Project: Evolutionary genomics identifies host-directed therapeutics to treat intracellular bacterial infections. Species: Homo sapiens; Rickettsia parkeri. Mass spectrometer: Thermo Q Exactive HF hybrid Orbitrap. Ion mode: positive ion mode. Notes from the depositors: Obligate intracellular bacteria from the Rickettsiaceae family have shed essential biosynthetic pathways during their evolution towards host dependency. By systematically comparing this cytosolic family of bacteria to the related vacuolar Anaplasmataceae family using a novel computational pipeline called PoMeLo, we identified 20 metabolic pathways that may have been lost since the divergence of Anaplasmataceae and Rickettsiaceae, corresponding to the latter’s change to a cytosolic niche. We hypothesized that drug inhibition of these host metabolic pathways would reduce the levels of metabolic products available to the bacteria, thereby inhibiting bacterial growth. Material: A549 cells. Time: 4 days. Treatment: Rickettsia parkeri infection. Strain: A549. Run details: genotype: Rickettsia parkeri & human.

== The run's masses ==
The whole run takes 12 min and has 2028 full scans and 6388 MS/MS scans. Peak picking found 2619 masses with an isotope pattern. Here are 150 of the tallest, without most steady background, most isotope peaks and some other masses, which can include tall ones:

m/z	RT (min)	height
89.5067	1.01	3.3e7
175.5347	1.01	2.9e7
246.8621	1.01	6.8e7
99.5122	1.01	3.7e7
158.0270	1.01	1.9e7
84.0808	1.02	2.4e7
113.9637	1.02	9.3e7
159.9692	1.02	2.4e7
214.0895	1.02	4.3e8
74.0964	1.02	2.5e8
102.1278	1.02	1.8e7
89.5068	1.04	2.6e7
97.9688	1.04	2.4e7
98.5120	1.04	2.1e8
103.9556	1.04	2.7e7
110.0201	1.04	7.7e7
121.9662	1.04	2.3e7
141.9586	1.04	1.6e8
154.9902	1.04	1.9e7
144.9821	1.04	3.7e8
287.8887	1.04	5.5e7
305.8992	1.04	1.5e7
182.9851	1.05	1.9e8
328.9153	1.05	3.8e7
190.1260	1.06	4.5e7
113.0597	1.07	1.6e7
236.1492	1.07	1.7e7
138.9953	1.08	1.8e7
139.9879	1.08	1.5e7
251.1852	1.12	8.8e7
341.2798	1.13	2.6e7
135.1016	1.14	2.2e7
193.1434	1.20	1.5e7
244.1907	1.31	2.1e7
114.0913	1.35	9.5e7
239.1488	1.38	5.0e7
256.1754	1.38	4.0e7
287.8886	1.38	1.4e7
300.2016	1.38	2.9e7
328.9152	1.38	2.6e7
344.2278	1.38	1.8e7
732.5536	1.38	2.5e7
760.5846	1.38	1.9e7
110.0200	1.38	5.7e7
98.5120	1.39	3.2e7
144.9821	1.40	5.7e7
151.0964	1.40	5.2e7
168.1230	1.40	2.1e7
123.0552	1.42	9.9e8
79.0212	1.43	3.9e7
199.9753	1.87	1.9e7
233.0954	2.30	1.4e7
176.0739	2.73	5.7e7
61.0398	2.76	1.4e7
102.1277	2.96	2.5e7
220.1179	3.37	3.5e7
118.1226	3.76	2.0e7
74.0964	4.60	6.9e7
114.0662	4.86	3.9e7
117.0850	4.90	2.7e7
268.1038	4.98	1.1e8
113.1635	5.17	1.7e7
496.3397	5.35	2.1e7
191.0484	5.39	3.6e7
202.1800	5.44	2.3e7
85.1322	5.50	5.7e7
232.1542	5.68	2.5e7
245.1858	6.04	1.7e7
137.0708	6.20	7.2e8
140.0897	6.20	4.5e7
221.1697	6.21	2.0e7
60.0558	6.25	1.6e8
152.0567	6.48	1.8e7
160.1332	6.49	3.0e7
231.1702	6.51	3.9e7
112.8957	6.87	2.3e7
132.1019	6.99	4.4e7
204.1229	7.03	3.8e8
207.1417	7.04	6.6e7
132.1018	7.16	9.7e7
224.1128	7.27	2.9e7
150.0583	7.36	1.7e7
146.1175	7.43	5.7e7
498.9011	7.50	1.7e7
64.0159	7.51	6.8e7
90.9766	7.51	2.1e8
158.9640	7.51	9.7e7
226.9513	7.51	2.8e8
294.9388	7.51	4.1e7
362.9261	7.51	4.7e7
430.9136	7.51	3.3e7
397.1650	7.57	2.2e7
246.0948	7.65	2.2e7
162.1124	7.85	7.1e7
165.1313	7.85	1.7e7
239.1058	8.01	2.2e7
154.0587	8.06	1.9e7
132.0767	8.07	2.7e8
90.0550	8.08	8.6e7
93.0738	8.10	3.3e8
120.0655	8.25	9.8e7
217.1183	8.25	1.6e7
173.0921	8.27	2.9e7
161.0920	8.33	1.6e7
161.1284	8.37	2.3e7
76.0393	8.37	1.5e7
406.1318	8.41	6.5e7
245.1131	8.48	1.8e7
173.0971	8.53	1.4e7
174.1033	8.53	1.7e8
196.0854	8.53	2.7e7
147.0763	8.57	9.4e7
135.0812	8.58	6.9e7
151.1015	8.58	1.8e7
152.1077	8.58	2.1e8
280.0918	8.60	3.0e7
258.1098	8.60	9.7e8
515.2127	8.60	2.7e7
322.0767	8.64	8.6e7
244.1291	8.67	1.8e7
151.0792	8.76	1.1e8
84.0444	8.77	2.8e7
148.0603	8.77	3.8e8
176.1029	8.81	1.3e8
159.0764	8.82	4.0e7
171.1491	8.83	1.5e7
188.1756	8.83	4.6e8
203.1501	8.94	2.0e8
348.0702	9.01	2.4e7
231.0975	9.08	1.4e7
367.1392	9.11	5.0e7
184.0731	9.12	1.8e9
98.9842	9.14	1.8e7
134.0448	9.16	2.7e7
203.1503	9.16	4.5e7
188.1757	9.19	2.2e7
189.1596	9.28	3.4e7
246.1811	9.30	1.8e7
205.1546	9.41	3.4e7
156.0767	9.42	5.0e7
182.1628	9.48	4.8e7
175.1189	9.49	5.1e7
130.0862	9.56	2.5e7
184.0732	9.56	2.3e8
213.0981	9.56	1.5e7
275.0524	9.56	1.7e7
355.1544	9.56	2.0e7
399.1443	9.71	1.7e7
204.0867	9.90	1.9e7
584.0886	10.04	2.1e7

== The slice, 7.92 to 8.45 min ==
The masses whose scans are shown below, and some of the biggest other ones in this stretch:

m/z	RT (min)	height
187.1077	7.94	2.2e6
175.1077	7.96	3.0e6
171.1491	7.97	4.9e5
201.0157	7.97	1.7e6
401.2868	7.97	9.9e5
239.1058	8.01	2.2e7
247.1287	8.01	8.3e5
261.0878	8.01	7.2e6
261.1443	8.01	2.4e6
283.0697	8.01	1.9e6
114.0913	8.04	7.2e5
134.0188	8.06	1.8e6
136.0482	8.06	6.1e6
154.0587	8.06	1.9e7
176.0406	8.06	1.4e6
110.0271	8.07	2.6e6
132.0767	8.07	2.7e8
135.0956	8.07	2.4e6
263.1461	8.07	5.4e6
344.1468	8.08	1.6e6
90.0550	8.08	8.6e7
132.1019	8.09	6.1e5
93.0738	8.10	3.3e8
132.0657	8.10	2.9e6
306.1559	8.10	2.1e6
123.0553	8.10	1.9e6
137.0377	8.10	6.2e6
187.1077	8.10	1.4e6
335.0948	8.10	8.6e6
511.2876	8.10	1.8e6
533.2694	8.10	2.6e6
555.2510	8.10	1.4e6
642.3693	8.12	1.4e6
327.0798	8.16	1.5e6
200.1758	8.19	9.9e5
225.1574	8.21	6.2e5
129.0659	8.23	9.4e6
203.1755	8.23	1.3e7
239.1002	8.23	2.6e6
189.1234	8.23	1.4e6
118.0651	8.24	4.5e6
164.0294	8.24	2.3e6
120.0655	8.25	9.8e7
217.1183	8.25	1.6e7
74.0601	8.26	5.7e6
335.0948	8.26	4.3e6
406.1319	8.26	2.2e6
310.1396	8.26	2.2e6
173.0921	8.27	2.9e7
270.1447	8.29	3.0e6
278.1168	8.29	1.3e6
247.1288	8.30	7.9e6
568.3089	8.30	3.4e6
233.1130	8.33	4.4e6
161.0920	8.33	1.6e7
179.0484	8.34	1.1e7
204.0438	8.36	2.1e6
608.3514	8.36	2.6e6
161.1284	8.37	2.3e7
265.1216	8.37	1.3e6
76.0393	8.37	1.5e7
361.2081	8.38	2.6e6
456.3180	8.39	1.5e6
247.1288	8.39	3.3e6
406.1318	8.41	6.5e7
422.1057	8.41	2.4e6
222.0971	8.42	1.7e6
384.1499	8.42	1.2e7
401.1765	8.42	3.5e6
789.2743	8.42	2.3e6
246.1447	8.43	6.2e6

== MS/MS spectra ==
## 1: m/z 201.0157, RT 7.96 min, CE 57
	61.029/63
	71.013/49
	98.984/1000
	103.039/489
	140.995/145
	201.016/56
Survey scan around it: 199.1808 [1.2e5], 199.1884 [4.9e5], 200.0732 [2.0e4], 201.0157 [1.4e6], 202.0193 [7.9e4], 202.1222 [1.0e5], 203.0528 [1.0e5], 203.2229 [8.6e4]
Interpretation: Ion C4H10O7P+, likely [M+H]+ of C4H9O7P; structure open. Estimated probability 0.99.
Structure candidates for C4H9O7P [M+H]+, most likely first:
  COC(=O)C(O)COP(=O)(O)O (in silico) (0.20)
  Erythrose 4-phosphate, O=CC(O)C(O)COP(=O)(O)O (0.08)
  none of these (0.72)
Assigned peaks:
  61.029 = C2H5O2+
  71.013 = C3H3O2+
  98.984 = H4O4P+
  103.039 = C4H7O3+
  140.995 = C2H6O5P+
  201.016 = C4H10O7P+ (precursor)

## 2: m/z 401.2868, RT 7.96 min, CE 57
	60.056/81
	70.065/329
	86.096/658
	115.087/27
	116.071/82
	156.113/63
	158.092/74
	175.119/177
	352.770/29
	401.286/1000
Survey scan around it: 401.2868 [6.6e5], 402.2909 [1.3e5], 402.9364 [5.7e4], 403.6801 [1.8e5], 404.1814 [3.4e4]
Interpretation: isoleucylleucylarginine, CCC(C)C(N)C(=O)NC(CC(C)C)C(=O)NC(CCCN=C(N)N)C(=O)O or a close isomer (C18H36N6O4, [M+H]+). Estimated probability 0.96. Class: Polypeptides.
Assigned peaks:
  70.065 = C4H8N+
  86.096 = C5H12N+
  115.087 = C5H11N2O+
  116.071 = C5H10NO2+
  156.113 = C7H14N3O+
  158.092 = C6H12N3O2+
  175.119 = C6H15N4O2+
  401.286 = C18H37N6O4+ (precursor)

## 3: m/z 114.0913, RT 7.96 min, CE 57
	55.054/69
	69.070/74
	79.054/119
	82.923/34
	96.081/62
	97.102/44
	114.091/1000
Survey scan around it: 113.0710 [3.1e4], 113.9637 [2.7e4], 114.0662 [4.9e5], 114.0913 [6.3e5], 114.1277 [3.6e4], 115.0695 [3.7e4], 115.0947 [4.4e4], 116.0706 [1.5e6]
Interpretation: Composition C6H12NO+; not identified further. Estimated probability 1.00.
Assigned peaks:
  55.054 = C4H7+
  69.070 = C5H9+
  79.054 = C6H7+
  96.081 = C6H10N+
  114.091 = C6H12NO+ (precursor)

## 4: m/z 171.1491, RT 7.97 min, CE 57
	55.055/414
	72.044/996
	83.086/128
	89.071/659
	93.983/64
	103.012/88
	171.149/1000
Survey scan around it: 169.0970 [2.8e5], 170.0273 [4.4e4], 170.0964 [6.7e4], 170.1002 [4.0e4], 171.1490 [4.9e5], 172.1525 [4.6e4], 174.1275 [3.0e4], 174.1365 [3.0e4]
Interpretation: Ion C9H19N2O+, likely [M+H]+ of C9H18N2O; structure open. Estimated probability 0.89.
Structure candidates for C9H18N2O [M+H]+, most likely first:
  3-Cyclohexyl-1,1-dimethylurea, CN(C)C(=O)NC1CCCCC1 (0.27)
  none of these (0.73)
Assigned peaks:
  55.055 = C4H7+
  72.044 = C3H6NO+
  83.086 = C6H11+
  89.071 = C3H9N2O+
  171.149 = C9H19N2O+ (precursor)

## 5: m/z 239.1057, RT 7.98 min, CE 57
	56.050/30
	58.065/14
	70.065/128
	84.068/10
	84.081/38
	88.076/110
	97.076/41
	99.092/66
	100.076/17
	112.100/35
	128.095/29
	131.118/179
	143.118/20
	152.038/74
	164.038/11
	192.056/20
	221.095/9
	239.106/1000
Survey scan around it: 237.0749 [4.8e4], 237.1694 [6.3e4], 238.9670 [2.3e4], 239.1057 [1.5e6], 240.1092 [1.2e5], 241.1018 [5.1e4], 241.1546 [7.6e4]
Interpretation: C8H18N2O4S, seen as [M+H]+. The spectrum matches 4-(2-Hydroxyethyl)-1-piperazineethanesulfonic acid, O=S(=O)([O-])CCN1CC[NH+](CCO)CC1 (MSI level 2). Regioisomers cannot be ruled out by MS2. Class: Organoheterocyclic compounds > Diazinanes.
Assigned peaks:
  58.065 = C3H8N+
  70.065 = C4H8N+
  84.081 = C5H10N+
  88.076 = C4H10NO+
  97.076 = C5H9N2+
  99.092 = C5H11N2+
  100.076 = C5H10NO+
  131.118 = C6H15N2O+
  143.118 = C7H15N2O+
  152.038 = C4H10NO3S+
  164.038 = C5H10NO3S+
  221.095 = C8H17N2O3S+
  239.106 = C8H19N2O4S+ (precursor)

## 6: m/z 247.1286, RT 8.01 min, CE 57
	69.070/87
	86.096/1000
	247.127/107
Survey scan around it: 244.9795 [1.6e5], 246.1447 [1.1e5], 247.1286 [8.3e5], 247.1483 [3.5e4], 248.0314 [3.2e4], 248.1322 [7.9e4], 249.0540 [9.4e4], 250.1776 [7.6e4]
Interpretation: Ion C10H19N2O5+, likely [M+H]+ of C10H18N2O5; structure open. Estimated probability 1.00. Class: Carboxylic acids and derivatives.
Structure candidates for C10H18N2O5 [M+H]+, most likely first:
  Ile-Asp, CCC(C)C(N)C(=O)NC(CC(=O)O)C(=O)O (0.46)
  Leu-Asp, CC(C)CC(N)C(=O)NC(CC(=O)O)C(=O)O (0.06)
  none of these (0.48)
Assigned peaks:
  69.070 = C5H9+
  86.096 = C5H12N+
  247.127 = C10H19N2O5+ (precursor)

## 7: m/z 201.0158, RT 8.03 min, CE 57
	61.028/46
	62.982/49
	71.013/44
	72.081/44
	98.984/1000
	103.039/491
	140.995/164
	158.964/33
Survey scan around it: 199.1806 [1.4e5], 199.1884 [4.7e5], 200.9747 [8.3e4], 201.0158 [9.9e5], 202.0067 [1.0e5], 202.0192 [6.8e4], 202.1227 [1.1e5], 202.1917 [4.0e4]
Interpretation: Ion C4H10O7P+, likely [M+H]+ of C4H9O7P; structure open. Estimated probability 0.99.
Structure candidates for C4H9O7P [M+H]+, most likely first:
  COC(=O)C(O)COP(=O)(O)O (in silico) (0.20)
  Erythrose 4-phosphate, O=CC(O)C(O)COP(=O)(O)O (0.08)
  none of these (0.72)
Assigned peaks:
  61.028 = C2H5O2+
  71.013 = C3H3O2+
  98.984 = H4O4P+
  103.039 = C4H7O3+
  140.995 = C2H6O5P+

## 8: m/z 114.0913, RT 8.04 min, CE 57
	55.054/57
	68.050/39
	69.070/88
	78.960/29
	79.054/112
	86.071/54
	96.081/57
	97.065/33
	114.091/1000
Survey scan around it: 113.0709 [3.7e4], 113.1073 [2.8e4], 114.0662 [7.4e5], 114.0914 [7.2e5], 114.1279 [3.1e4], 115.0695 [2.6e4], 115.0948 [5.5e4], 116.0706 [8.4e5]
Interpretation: Composition C6H12NO+; not identified further. Estimated probability 1.00.
Assigned peaks:
  55.054 = C4H7+
  68.050 = C4H6N+
  69.070 = C5H9+
  79.054 = C6H7+
  96.081 = C6H10N+
  97.065 = C6H9O+
  114.091 = C6H12NO+ (precursor)

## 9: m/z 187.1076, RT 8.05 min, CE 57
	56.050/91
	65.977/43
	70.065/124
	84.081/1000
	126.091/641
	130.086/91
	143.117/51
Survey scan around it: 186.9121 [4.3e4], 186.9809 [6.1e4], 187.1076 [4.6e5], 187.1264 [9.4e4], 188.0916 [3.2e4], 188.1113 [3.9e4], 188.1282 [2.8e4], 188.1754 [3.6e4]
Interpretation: Ion C8H15N2O3+, likely [M+H]+ of C8H14N2O3; structure open. Estimated probability 0.91.
Structure candidates for C8H14N2O3 [M+H]+, most likely first:
  Alanyl-proline, CC(N)C(=O)N1CCCC1C(=O)O (0.11)
  H-pro-ala-oh, CC(NC(=O)C1CCCN1)C(=O)O (0.06)
  none of these (0.83)
Assigned peaks:
  56.050 = C3H6N+
  70.065 = C4H8N+
  84.081 = C5H10N+
  126.091 = C7H12NO+
  130.086 = C6H12NO2+
  143.117 = C7H15N2O+

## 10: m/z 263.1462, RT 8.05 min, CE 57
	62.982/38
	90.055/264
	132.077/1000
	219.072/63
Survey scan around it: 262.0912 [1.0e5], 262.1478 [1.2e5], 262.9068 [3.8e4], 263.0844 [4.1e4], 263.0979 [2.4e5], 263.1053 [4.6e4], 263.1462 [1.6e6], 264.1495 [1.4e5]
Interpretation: Composition C8H19N6O4+; not identified further. Estimated probability 1.00. Class: Carboxylic acids and derivatives.
Assigned peaks:
  90.055 = C3H8NO2+
  132.077 = C4H10N3O2+

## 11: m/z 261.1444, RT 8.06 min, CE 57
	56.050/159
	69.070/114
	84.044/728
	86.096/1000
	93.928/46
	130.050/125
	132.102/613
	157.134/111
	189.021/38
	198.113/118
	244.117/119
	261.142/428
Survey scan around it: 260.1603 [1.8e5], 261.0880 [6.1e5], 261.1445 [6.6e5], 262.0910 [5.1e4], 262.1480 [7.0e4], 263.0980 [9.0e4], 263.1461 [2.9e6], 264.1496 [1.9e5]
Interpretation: Neutral formula C11H20N2O5 ([M+H]+); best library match gamma-Glutamylleucine, SMILES CC(C)CC(NC(=O)CCC(N)C(=O)O)C(=O)O. No standard was run, so an isomer is possible.
Assigned peaks:
  56.050 = C3H6N+
  84.044 = C4H6NO+
  86.096 = C5H12N+
  130.050 = C5H8NO3+
  132.102 = C6H14NO2+
  198.113 = C10H16NO3+
  261.142 = C11H21N2O5+ (precursor)

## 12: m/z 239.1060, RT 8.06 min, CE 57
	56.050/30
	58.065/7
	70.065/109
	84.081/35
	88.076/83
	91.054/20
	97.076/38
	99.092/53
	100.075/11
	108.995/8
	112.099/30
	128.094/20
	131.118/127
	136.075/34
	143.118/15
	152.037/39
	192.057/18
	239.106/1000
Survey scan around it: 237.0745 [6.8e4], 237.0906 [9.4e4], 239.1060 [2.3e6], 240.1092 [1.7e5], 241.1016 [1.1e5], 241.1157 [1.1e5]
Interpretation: Tentative: 4-(2-Hydroxyethyl)-1-piperazineethanesulfonic acid (C8H18N2O4S, [M+H]+), O=S(=O)([O-])CCN1CC[NH+](CCO)CC1, or a close isomer.
Assigned peaks:
  58.065 = C3H8N+
  70.065 = C4H8N+
  84.081 = C5H10N+
  88.076 = C4H10NO+
  97.076 = C5H9N2+
  99.092 = C5H11N2+
  100.075 = C5H10NO+
  131.118 = C6H15N2O+
  143.118 = C7H15N2O+
  152.037 = C4H10NO3S+
  239.106 = C8H19N2O4S+ (precursor)

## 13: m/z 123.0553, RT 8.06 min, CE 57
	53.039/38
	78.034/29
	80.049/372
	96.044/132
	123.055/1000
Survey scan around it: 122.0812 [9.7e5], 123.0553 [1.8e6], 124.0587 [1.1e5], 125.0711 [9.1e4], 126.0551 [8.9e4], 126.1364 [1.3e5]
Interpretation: [M+H]+, C6H6N2O, c1cncc(C(N)=O)c1, Nicotinamide [level 2].
Assigned peaks:
  53.039 = C4H5+
  78.034 = C5H4N+
  80.049 = C5H6N+
  96.044 = C5H6NO+
  123.055 = C6H7N2O+ (precursor)

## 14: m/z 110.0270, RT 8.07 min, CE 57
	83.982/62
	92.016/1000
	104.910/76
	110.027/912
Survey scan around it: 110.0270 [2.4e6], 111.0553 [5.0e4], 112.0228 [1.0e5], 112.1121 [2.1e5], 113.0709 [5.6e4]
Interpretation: Ion C2H8NO2S+, likely [M+H]+ of C2H7NO2S; structure open. Estimated probability 0.98.
Structure candidates for C2H7NO2S [M+H]+, most likely first:
  Hypotaurine, NCCS(=O)O (0.44)
  C=S(=O)(O)NC (0.06)
  2-amino-1-sulfanylethane-1,1-diol, NCC(O)(O)S (0.03)
  none of these (0.47)
Assigned peaks:
  92.016 = C2H6NOS+
  110.027 = C2H8NO2S+ (precursor)

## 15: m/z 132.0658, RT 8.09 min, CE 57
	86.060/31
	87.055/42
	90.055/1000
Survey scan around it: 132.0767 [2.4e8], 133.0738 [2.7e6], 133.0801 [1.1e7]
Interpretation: Ion C5H10NO3+, likely [M+H]+ of C5H9NO3; structure open. Estimated probability 0.99. Class: Carboxylic acids and derivatives.
Structure candidates for C5H9NO3 [M+H]+, most likely first:
  N-acetylalanine, CC(=O)NC(C)C(=O)O (0.28)
  none of these (0.72)
Assigned peaks:
  90.055 = C3H8NO2+

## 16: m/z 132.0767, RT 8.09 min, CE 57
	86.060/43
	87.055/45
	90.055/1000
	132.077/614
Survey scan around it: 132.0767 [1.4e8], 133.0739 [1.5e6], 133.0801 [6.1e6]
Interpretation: Composition C4H10N3O2+; not identified further. Estimated probability 1.00. Class: Carboxylic acids and derivatives.
Assigned peaks:
  87.055 = C3H7N2O+
  90.055 = C3H8NO2+
  132.077 = C4H10N3O2+ (precursor)

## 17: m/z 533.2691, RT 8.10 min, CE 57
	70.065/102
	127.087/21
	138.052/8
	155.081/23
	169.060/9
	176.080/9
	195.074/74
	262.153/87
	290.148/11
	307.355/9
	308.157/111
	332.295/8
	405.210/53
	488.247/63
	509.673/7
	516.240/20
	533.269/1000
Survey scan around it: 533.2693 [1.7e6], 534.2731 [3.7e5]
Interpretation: Ion C23H38N6NaO7+, likely [M+Na]+ of C23H38N6O7; structure open. Estimated probability 0.99. Class: Polypeptides.
Assigned peaks:
  70.065 = C4H8N+
  127.087 = C6H11N2O+
  138.052 = C5H9NNaO2+
  155.081 = C7H11N2O2+
  195.074 = C7H12N2NaO3+
  262.153 = C12H21N3NaO2+
  290.148 = C13H21N3NaO3+
  488.247 = C22H35N5NaO6+
  533.269 = C23H38N6NaO7+ (precursor)

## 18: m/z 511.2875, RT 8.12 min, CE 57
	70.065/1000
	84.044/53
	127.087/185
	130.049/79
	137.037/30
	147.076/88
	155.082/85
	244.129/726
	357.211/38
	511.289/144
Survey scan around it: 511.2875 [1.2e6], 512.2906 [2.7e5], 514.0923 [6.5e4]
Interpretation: Elutes with scan 17, and the two masses fit one molecule, C23H38N6O7, as [M+Na]+ there and [M+H]+ here. The ion is then C23H39N6O7+.
Structure candidates for C23H38N6O7 [M+H]+, most likely first:
  CC(C)CC(NC(=O)C1CCCN1C(=O)CN)C(=O)N1CCCC1C(=O)NC(CCC(N)=O)C(=O)O (in silico) (0.15)
  CCC(C)C(NC(=O)C1CCCN1C(=O)CN)C(=O)N1CCCC1C(=O)NC(CCC(N)=O)C(=O)O (in silico) (0.03)
  none of these (0.82)
Assigned peaks:
  70.065 = C4H8N+
  84.044 = C4H6NO+
  127.087 = C6H11N2O+
  130.049 = C5H8NO3+
  147.076 = C5H11N2O3+
  155.082 = C7H11N2O2+
  244.129 = C10H18N3O4+
  511.289 = C23H39N6O7+ (precursor)

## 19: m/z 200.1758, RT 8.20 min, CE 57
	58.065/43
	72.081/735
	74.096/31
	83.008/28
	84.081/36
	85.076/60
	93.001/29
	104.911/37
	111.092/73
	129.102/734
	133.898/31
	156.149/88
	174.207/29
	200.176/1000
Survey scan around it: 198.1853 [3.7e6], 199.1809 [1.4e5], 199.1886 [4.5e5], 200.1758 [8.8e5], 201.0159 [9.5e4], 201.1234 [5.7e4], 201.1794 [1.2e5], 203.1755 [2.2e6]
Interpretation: Composition C10H22N3O+; not identified further. Estimated probability 0.97.
Assigned peaks:
  58.065 = C3H8N+
  72.081 = C4H10N+
  74.096 = C4H12N+
  84.081 = C5H10N+
  85.076 = C4H9N2+
  111.092 = C6H11N2+
  129.102 = C6H13N2O+
  156.149 = C8H18N3+
  200.176 = C10H22N3O+ (precursor)

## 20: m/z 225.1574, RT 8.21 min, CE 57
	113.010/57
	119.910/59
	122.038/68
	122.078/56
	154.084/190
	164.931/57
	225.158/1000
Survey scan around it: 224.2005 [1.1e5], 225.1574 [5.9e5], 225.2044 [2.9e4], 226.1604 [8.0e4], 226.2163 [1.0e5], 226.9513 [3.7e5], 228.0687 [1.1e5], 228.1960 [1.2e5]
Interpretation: Composition C10H22N2NaO2+; not identified further. This scan alone may not settle the call.

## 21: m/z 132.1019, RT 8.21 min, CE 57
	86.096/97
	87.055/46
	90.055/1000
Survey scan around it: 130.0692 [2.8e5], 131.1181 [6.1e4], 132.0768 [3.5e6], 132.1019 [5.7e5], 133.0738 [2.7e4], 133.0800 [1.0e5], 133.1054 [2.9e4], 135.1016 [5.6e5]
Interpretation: Ion C6H14NO2+, likely [M+H]+ of C6H13NO2; structure open. Estimated probability 0.98. Class: Carboxylic acids and derivatives.
Structure candidates for C6H13NO2 [M+H]+, most likely first:
  2-(propan-2-ylamino)propanoic acid, CC(C)NC(C)C(=O)O (0.05)
  Leucine, CC(C)CC(N)C(=O)O (0.05)
  none of these (0.90)
Assigned peaks:
  86.096 = C5H12N+
  90.055 = C3H8NO2+

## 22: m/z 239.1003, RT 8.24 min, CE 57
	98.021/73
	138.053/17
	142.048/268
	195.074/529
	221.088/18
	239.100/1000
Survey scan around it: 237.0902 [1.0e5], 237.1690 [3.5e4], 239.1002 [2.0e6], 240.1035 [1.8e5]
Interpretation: Ion C9H16N2NaO4+, likely [M+Na]+ of C9H16N2O4; structure open. Estimated probability 0.99. Class: Carboxylic acids and derivatives.
Structure candidates for C9H16N2O4 [M+Na]+, most likely first:
  H-thr-pro-oh, CC(O)C(N)C(=O)N1CCCC1C(=O)O (0.45)
  prolylthreonine, CC(O)C(NC(=O)C1CCCN1)C(=O)O (0.07)
  none of these (0.48)
Assigned peaks:
  98.021 = C2H5NNaO2+
  142.048 = C4H9NNaO3+
  195.074 = C7H12N2NaO3+
  239.100 = C9H16N2NaO4+ (precursor)

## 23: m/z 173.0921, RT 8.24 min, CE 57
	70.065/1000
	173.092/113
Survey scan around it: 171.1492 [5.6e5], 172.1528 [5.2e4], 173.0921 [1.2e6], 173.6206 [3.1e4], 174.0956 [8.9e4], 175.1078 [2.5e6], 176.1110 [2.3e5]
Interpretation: Composition C7H13N2O3+; not identified further. This ion alone may not settle the call. Estimated probability 0.91.
Assigned peaks:
  70.065 = C4H8N+
  173.092 = C7H13N2O3+ (precursor)

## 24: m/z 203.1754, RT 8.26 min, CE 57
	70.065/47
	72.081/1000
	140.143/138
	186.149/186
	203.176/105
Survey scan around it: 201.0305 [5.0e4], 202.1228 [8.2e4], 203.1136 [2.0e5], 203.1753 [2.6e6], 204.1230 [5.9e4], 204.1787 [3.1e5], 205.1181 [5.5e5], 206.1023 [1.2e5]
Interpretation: Composition C10H23N2O2+; not identified further. Estimated probability 1.00. Class: Carboxylic acids and derivatives.
Assigned peaks:
  70.065 = C4H8N+
  72.081 = C4H10N+
  140.143 = C9H18N+
  186.149 = C10H20NO2+
  203.176 = C10H23N2O2+ (precursor)

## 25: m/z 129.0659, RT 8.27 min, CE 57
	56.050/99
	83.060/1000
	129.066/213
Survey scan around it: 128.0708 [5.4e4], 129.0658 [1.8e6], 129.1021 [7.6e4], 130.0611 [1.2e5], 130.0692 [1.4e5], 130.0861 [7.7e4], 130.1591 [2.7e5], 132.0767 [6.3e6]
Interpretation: Ion C5H9N2O2+, likely [M+H]+ of C5H8N2O2; structure open. Estimated probability 0.96. Class: Carboxylic acids and derivatives.
Structure candidates for C5H8N2O2 [M+H]+, most likely first:
  3-methyl-4,5-dihydro-1H-pyrazole-5-carboxylic acid, CC1=NNC(C(=O)O)C1 (0.10)
  2-Amino-4-cyanobutanoic acid, N#CCCC(N)C(=O)O (0.06)
  2-methyl-4,5-dihydro-1H-imidazole-5-carboxylic acid, CC1=NCC(C(=O)O)N1 (0.05)
  1,4,5,6-tetrahydropyridazine-6-carboxylic acid, O=C(O)C1CCC=NN1 (0.04)
  none of these (0.75)
Assigned peaks:
  56.050 = C3H6N+
  83.060 = C4H7N2+
  129.066 = C5H9N2O2+ (precursor)

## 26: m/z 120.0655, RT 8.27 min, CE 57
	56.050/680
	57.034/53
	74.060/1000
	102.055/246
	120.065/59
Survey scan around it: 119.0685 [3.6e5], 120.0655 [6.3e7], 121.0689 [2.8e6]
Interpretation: Ion C4H10NO3+, likely [M+H]+ of C4H9NO3; structure open. Estimated probability 1.00. Class: Carboxylic acids and derivatives.
Structure candidates for C4H9NO3 [M+H]+, most likely first:
  threonine, CC(O)C(N)C(=O)O (0.16)
  none of these (0.84)
Assigned peaks:
  56.050 = C3H6N+
  57.034 = C3H5O+
  74.060 = C3H8NO+
  102.055 = C4H8NO2+
  120.065 = C4H10NO3+ (precursor)

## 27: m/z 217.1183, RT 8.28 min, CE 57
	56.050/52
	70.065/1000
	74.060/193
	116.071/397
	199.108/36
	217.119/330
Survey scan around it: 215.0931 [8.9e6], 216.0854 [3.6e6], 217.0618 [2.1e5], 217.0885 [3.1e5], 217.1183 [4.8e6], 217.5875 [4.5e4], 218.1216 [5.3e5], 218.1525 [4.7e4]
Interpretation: Comes out with scan 22, and together they fit one molecule, C9H16N2O4, as [M+Na]+ there and [M+H]+ here. The ion is then C9H17N2O4+.
Structure candidates for C9H16N2O4 [M+H]+, most likely first:
  prolylthreonine, CC(O)C(NC(=O)C1CCCN1)C(=O)O (0.47)
  H-thr-pro-oh, CC(O)C(N)C(=O)N1CCCC1C(=O)O (0.04)
  none of these (0.49)
Assigned peaks:
  56.050 = C3H6N+
  70.065 = C4H8N+
  74.060 = C3H8NO+
  116.071 = C5H10NO2+
  217.119 = C9H17N2O4+ (precursor)

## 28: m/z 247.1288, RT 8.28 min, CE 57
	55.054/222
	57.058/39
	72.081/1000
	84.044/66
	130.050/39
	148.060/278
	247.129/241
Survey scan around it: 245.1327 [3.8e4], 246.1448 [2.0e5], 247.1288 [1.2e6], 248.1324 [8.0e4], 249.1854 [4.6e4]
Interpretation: Neutral formula C10H18N2O5 ([M+H]+); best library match Val-Glu, SMILES CC(C)C(N)C(=O)NC(CCC(=O)O)C(=O)O.
Assigned peaks:
  55.054 = C4H7+
  72.081 = C4H10N+ valine immonium
  84.044 = C4H6NO+
  130.050 = C5H8NO3+
  148.060 = C5H10NO4+ from *NC(CCC(=O)O)C(=O)O
  247.129 = C10H19N2O5+ (precursor)

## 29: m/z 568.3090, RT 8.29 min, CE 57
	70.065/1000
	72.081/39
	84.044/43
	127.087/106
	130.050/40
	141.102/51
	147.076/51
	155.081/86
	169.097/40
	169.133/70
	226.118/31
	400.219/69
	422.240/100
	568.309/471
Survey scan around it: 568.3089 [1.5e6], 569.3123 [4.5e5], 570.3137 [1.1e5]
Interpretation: Ion C25H42N7O8+, likely [M+H]+ of C25H41N7O8; structure open. Estimated probability 0.99. Class: Polypeptides.
Structure candidates for C25H41N7O8 [M+H]+, most likely first:
  CC(NC(=O)C1CCCN1)C(=O)NCC(=O)N1CCCC1C(=O)NC(C(=O)NC(CCC(N)=O)C(=O)O)C(C)C (in silico) (0.18)
  none of these (0.82)
Assigned peaks:
  70.065 = C4H8N+
  84.044 = C4H6NO+
  127.087 = C6H11N2O+
  141.102 = C7H13N2O+
  147.076 = C5H11N2O3+
  155.081 = C7H11N2O2+
  169.133 = C9H17N2O+
  400.219 = C17H30N5O6+
  422.240 = C20H32N5O5+
  568.309 = C25H42N7O8+ (precursor)

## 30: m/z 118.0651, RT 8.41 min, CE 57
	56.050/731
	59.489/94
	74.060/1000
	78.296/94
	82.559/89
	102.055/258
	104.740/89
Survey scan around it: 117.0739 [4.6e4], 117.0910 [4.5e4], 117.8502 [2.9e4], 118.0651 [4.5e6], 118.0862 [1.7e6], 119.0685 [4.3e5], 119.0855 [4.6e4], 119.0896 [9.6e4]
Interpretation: Composition C8H8N+; not identified further. This scan alone may not settle the call. Much of the strong signal is not assigned to this ion.

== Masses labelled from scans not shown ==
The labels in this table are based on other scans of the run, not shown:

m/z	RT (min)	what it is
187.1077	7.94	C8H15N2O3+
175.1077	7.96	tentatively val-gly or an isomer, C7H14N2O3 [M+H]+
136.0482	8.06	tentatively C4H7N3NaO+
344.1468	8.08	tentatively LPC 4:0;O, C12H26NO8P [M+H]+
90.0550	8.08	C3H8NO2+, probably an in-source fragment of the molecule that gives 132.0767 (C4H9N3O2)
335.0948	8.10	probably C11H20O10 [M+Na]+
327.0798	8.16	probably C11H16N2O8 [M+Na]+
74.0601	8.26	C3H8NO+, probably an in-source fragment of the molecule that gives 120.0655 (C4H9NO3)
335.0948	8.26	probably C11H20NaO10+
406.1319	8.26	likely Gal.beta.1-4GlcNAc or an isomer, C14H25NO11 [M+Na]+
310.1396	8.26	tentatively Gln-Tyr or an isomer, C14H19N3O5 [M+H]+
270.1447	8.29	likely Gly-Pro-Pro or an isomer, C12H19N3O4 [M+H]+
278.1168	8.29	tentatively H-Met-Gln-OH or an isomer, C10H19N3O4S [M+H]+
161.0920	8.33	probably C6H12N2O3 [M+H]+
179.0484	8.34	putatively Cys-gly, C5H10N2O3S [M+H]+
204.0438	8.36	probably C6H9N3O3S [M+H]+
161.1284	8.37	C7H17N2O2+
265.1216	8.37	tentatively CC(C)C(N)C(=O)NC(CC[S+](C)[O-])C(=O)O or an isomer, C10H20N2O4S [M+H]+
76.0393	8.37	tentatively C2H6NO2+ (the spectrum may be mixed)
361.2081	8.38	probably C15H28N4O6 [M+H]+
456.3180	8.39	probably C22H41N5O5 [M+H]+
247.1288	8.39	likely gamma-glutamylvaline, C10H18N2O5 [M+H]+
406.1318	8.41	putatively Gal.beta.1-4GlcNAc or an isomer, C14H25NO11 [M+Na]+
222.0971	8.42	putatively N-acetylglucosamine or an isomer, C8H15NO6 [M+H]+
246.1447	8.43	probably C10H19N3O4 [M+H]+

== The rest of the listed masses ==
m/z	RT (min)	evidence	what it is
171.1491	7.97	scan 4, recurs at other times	probably C9H18N2O [M+H]+ (perhaps background, or a peak's tail)
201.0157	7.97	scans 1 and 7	probably C4H9O7P [M+H]+
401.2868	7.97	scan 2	isoleucylleucylarginine or an isomer, C18H36N6O4 [M+H]+
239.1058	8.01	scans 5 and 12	putatively 4-(2-Hydroxyethyl)-1-piperazineethanesulfonic acid, C8H18N2O4S [M+H]+, usually a lab contaminant
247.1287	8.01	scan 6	probably C10H18N2O5 [M+H]+
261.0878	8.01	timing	probably [M+Na]+ of the molecule that gives 239.1058 (C8H18N2O4S), usually a lab contaminant
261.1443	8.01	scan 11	putatively gamma-Glutamylleucine or an isomer, C11H20N2O5 [M+H]+
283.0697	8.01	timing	probably [M+2Na-H]+ of the molecule that gives 239.1058 (C8H18N2O4S), usually a lab contaminant
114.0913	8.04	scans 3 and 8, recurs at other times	C6H12NO+ (perhaps background, or a peak's tail)
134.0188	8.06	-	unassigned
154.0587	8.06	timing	probably [M+Na]+ of the molecule that gives 132.0767 (C4H9N3O2)
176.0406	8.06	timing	probably [M+2Na-H]+ of the molecule that gives 132.0767 (C4H9N3O2)
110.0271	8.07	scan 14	probably C2H7NO2S [M+H]+
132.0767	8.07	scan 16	C4H10N3O2+, which with 154.0587, 176.0406, 263.1461 and 90.0550 fits [M+H]+ of C4H9N3O2
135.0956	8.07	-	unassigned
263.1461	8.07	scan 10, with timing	probably [2M+H]+ of the molecule that gives 132.0767 (C4H9N3O2)
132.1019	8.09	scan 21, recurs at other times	probably C6H13NO2 [M+H]+ (perhaps background, or a peak's tail)
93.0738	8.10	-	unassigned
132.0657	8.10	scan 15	probably C5H9NO3 [M+H]+
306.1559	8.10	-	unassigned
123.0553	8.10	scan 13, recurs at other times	putatively Nicotinamide, C6H6N2O [M+H]+ (perhaps background, or a peak's tail)
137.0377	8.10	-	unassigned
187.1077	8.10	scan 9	probably C8H14N2O3 [M+H]+
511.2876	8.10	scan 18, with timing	probably [M+H]+ of the molecule that gives 533.2694 (C23H38N6O7)
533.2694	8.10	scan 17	probably C23H38N6O7 [M+Na]+
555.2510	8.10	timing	probably [M+2Na-H]+ of the molecule that gives 533.2694 (C23H38N6O7)
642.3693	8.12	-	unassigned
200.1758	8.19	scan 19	C10H22N3O+
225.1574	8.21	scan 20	probably C10H22N2NaO2+
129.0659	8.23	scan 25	probably C5H8N2O2 [M+H]+
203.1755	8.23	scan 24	C10H23N2O2+
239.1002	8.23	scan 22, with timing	probably [M+Na]+ of the molecule that gives 217.1183 (C9H16N2O4)
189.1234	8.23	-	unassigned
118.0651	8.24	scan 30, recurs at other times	probably C8H8N+ (the spectrum may be mixed) (perhaps background, or a peak's tail)
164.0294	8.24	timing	probably [M+2Na-H]+ of the molecule that gives 120.0655 (C4H9NO3)
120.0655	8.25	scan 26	probably C4H9NO3 [M+H]+
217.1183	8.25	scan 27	probably C9H16N2O4 [M+H]+
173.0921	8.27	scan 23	probably C7H13N2O3+
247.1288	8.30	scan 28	putatively Val-Glu, C10H18N2O5 [M+H]+
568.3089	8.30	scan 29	probably C25H41N7O8 [M+H]+
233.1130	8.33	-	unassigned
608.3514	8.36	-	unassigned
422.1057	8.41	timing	probably [M+K]+ of the molecule that gives 406.1318 (putatively Gal.beta.1-4GlcNAc or an isomer)
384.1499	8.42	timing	probably [M+H]+ of the molecule that gives 406.1318 (putatively Gal.beta.1-4GlcNAc or an isomer)
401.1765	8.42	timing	probably [M+NH4]+ of the molecule that gives 406.1318 (putatively Gal.beta.1-4GlcNAc or an isomer)
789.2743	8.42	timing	probably [2M+Na]+ of the molecule that gives 406.1318 (putatively Gal.beta.1-4GlcNAc or an isomer)

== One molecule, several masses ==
- At 8.01 min, 3 masses probably come from one molecule, putatively 4-(2-Hydroxyethyl)-1-piperazineethanesulfonic acid (C8H18N2O4S), usually a lab contaminant: 239.1058 [M+H]+, 261.0878 [M+Na]+ and 283.0697 [M+2Na-H]+.
- At 8.07 min, 5 masses probably come from one molecule, C4H9N3O2: 132.0767 [M+H]+, 154.0587 [M+Na]+, 176.0406 [M+2Na-H]+, 263.1461 [2M+H]+ and 90.0550 fragment.
- At 8.10 min, 3 masses probably come from one molecule, C23H38N6O7: 533.2694 [M+Na]+, 511.2876 [M+H]+ and 555.2510 [M+2Na-H]+.
- At 8.25 min, 3 masses probably come from one molecule, C4H9NO3: 120.0655 [M+H]+, 164.0294 [M+2Na-H]+ and 74.0601 fragment.
- At 8.25 min, 2 masses probably come from one molecule, C9H16N2O4: 217.1183 [M+H]+ and 239.1002 [M+Na]+.
- At 8.41 min, 5 masses probably come from one molecule, putatively Gal.beta.1-4GlcNAc or an isomer (C14H25NO11): 406.1318 [M+Na]+, 384.1499 [M+H]+, 401.1765 [M+NH4]+, 422.1057 [M+K]+ and 789.2743 [2M+Na]+.